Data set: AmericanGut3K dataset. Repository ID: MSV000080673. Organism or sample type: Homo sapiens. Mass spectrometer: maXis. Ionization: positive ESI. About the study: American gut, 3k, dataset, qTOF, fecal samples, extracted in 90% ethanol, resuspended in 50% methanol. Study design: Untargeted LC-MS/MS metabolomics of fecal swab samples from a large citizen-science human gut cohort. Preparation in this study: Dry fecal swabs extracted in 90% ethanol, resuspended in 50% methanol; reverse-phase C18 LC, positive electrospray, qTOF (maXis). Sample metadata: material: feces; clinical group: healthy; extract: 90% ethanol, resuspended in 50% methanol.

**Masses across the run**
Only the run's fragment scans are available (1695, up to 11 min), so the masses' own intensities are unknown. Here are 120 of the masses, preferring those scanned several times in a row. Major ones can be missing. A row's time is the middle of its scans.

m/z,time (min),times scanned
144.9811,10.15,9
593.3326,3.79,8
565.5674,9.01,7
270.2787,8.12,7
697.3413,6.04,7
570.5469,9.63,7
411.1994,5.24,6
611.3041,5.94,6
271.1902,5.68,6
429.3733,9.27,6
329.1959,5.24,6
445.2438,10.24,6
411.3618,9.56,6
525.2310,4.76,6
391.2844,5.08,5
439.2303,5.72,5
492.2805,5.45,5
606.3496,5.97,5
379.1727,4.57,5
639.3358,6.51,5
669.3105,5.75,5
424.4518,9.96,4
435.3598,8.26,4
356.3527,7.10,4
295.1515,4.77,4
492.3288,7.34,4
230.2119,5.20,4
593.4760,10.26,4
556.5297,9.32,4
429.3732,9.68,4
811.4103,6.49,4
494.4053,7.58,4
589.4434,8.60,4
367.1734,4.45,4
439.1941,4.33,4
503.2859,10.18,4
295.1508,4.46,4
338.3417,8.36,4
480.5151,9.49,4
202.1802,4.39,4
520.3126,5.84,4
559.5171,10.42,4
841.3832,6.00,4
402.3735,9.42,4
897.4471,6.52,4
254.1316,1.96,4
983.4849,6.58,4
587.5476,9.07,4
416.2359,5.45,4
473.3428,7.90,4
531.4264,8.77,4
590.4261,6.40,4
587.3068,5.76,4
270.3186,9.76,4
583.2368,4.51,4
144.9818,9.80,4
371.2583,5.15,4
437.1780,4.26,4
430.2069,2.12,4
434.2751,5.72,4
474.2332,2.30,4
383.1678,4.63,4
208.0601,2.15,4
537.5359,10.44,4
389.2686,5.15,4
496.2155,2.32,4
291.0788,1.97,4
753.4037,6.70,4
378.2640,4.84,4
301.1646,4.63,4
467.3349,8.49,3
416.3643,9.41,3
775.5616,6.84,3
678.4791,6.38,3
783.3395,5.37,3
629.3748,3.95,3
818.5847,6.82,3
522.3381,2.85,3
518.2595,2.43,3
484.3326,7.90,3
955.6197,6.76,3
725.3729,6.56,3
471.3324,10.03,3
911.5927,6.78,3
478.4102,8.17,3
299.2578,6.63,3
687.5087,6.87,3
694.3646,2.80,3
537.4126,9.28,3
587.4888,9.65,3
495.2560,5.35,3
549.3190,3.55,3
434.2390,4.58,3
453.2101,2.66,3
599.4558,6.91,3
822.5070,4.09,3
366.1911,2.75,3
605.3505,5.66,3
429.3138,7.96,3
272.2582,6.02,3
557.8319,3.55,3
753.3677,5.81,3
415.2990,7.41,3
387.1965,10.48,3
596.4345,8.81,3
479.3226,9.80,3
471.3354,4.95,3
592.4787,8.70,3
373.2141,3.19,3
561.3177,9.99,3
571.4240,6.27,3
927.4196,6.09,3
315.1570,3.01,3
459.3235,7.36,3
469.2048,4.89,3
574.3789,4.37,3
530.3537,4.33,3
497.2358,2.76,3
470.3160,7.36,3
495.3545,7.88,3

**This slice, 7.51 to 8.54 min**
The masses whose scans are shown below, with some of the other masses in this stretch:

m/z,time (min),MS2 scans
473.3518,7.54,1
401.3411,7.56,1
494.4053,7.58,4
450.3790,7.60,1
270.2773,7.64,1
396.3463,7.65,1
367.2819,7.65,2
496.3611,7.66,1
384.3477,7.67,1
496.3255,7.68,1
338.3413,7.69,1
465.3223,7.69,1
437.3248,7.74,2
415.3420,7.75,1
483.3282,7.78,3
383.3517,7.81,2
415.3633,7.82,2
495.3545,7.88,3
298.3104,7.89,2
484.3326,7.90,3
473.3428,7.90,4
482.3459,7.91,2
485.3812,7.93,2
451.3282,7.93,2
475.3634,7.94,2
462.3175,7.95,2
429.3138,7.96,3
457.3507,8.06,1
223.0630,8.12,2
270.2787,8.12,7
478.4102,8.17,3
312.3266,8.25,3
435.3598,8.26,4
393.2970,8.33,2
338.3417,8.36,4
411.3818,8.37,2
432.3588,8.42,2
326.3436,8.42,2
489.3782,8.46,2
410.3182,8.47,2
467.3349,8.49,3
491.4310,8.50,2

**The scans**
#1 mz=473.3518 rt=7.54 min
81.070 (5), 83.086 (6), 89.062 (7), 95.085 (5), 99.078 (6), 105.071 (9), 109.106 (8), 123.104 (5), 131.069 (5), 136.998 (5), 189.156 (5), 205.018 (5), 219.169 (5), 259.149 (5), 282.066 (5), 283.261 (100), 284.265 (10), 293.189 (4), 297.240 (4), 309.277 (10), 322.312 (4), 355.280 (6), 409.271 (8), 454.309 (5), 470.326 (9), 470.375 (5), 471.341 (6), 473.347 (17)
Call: Small ions: 95.085 C7H11+, 83.086 C6H11+.

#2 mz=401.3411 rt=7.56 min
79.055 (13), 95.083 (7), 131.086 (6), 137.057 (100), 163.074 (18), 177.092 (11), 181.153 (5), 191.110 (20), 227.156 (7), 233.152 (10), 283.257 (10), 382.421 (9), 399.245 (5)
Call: The ion is C27H45O2+. A better scan would help confirm this. Some main peaks are unassigned, so the spectrum may be mixed.

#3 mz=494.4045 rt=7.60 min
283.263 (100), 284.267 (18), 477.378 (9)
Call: The ion is C26H56NO7+. Some main peaks are unassigned, so the spectrum may be mixed.

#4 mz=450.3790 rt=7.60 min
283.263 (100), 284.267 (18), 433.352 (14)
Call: The ion is C24H52NO6+. Some main peaks are unassigned, so the spectrum may be mixed.

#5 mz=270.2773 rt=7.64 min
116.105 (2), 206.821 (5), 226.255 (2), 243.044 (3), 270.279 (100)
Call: Tentative composition C17H36NO+. A better scan would help confirm this.

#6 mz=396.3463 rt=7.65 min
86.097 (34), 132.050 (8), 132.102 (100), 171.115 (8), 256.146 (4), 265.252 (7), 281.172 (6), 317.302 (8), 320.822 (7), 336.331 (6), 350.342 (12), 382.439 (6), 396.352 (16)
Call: Ion C24H46NO3+, likely [M+H]+ of C24H45NO3; structure open. Class: Carboxylic acids and derivatives.
Peak assignments: m/z 86.097 C5H12N+ | m/z 132.102 C6H14NO2+ | m/z 265.252 C18H33O+ (C6H13NO2 lost) | m/z 350.342 C23H44NO+ (CH2O2 lost)

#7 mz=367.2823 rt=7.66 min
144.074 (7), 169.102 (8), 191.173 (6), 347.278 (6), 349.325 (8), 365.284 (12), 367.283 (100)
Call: Tentative composition C22H39O4+. A better scan would help confirm this.

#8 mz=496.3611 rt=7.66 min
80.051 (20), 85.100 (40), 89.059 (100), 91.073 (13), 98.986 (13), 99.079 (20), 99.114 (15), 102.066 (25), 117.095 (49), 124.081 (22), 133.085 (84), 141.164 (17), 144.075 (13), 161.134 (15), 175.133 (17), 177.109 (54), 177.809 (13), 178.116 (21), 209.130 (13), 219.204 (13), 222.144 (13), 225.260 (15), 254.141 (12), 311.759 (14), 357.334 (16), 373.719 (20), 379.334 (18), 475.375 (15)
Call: Tentative composition C28H50NO6+. A better scan would help confirm this.

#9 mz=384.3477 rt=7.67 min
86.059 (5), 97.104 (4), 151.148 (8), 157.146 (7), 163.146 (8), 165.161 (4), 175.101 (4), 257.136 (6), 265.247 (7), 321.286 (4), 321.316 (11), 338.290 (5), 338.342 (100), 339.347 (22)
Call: Ion C23H46NO3+, likely [M+H]+ of C23H45NO3; structure open.
Peak assignments: m/z 86.059 C4H8NO+ | m/z 151.148 C11H19+ | m/z 321.316 C22H41O+ (CH5NO2 lost) | m/z 338.342 C22H44NO+ (CH2O2 lost)

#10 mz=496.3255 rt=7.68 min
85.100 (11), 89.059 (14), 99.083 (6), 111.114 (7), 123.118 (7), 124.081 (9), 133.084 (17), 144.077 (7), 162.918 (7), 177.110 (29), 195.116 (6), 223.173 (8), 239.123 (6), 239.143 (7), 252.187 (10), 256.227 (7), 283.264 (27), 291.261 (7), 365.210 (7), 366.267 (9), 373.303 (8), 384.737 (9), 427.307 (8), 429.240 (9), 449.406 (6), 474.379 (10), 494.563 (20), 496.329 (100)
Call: Small ions: 89.059 C4H9O2+, 85.100 C6H13+. Possible markers: 89.059 (polyethylene glycol unit).

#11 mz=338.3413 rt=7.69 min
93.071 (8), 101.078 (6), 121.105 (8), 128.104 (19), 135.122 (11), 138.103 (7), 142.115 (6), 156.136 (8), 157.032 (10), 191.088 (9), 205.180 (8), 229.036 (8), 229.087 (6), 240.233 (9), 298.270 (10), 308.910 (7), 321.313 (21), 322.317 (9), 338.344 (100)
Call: Ion C22H44NO+, likely [M+H]+ of C22H43NO; structure open.

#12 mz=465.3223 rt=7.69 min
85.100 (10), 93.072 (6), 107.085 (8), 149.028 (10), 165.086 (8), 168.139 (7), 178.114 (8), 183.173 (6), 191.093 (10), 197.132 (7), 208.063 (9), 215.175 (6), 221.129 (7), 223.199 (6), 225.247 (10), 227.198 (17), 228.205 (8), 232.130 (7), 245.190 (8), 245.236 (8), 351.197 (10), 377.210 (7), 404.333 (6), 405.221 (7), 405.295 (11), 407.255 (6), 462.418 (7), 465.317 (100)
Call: Tentative composition C27H45O6+. A better scan would help confirm this.

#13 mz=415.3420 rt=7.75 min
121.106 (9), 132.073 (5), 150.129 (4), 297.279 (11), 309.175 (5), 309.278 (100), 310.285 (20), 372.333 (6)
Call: [M+H]+ of C24H46O5; a weak lead is 2-[2-(2-hydroxyethoxy)ethoxy]ethyl (Z)-octadec-9-enoate, CCCCCCCCC=CCCCCCCCC(=O)OCCOCCOCCO or something close to it. Class: Fatty Acyls. A better scan would help confirm this.
Peak assignments: m/z 297.279 C19H37O2+ (C5H10O3 lost) | m/z 309.278 C20H37O2+ (C4H10O3 lost)

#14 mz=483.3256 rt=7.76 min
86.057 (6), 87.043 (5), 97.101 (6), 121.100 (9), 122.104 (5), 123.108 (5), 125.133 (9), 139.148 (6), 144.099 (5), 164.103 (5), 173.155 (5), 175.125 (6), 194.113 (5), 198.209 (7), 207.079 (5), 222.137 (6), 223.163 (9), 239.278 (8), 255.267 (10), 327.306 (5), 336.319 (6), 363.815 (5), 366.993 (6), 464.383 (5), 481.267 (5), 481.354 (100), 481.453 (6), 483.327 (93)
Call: Small ions: 139.148 C10H19+, 125.133 C9H17+, 97.101 C7H13+.

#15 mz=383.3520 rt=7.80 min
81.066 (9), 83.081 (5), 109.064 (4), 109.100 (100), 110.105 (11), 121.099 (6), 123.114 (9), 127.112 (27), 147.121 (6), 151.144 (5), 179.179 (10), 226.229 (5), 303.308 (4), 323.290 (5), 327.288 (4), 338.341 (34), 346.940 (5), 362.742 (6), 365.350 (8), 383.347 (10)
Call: The ion is C24H47O3+. A better scan would help confirm this.

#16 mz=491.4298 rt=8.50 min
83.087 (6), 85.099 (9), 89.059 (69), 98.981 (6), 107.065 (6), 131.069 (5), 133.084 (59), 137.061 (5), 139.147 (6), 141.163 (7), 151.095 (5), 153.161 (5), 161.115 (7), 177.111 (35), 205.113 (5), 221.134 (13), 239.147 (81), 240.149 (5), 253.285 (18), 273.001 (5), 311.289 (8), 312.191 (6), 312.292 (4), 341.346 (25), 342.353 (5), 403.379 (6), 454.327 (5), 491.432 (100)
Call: Ion C28H59O6+, likely [M+H]+ of C28H58O6; structure open. Class: Organooxygen compounds.
Structure candidates for C28H58O6 [M+H]+, most likely first: 2-[2-[2-[2-(2-octadecoxyethoxy)ethoxy]ethoxy]ethoxy]ethanol, CCCCCCCCCCCCCCCCCCOCCOCCOCCOCCOCCO: 0.46 | not listed: 0.54
Peak assignments: m/z 131.069 C6H11O3+ | m/z 139.147 C10H19+ | m/z 141.163 C10H21+ | m/z 239.147 C10H23O6+ | m/z 403.379 C24H51O4+ (C4H8O2 lost) | m/z 491.432 C28H59O6+ precursor

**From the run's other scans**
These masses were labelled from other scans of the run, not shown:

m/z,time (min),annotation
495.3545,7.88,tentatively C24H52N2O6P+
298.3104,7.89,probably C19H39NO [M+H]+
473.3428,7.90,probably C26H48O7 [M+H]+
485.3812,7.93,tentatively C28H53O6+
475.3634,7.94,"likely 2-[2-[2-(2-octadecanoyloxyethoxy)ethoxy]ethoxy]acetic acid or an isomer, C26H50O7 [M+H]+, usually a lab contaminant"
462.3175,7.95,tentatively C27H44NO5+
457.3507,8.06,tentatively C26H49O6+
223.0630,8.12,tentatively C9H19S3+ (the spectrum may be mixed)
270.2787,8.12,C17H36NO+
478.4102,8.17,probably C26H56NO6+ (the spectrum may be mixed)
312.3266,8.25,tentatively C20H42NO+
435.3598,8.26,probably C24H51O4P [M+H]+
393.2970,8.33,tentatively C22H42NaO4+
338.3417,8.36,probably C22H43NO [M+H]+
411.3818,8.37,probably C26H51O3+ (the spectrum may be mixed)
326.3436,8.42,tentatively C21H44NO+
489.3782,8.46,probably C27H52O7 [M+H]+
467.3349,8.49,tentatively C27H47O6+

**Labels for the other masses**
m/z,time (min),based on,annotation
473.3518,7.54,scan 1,unassigned
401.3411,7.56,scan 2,probably C27H45O2+ (the spectrum may be mixed)
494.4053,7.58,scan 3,probably C26H56NO7+ (the spectrum may be mixed)
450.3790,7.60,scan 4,probably C24H52NO6+ (the spectrum may be mixed)
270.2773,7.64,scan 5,tentatively C17H36NO+
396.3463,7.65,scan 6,probably C24H45NO3 [M+H]+
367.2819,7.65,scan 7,tentatively C22H39O4+
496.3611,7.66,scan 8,tentatively C28H50NO6+
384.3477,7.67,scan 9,probably C23H45NO3 [M+H]+
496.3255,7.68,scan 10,unassigned
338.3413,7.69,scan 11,probably C22H43NO [M+H]+
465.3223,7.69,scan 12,tentatively C27H45O6+
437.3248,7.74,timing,"probably [M+Na]+ of the molecule that gives 415.3420 (C24H46O5), usually a lab contaminant"
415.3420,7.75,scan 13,"tentatively 2-[2-(2-hydroxyethoxy)ethoxy]ethyl (Z)-octadec-9-enoate or an isomer, C24H46O5 [M+H]+, usually a lab contaminant"
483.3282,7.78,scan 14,unassigned
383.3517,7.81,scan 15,probably C24H47O3+
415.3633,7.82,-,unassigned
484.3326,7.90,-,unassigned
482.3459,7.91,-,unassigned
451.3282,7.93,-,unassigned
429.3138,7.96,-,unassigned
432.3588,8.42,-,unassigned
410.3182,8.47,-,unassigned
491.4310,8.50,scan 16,probably C28H58O6 [M+H]+

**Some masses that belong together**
- At 7.75 min, 2 masses probably come from one molecule, tentatively 2-[2-(2-hydroxyethoxy)ethoxy]ethyl (Z)-octadec-9-enoate or an isomer (C24H46O5), usually a lab contaminant: 415.3420 [M+H]+ and 437.3248 [M+Na]+.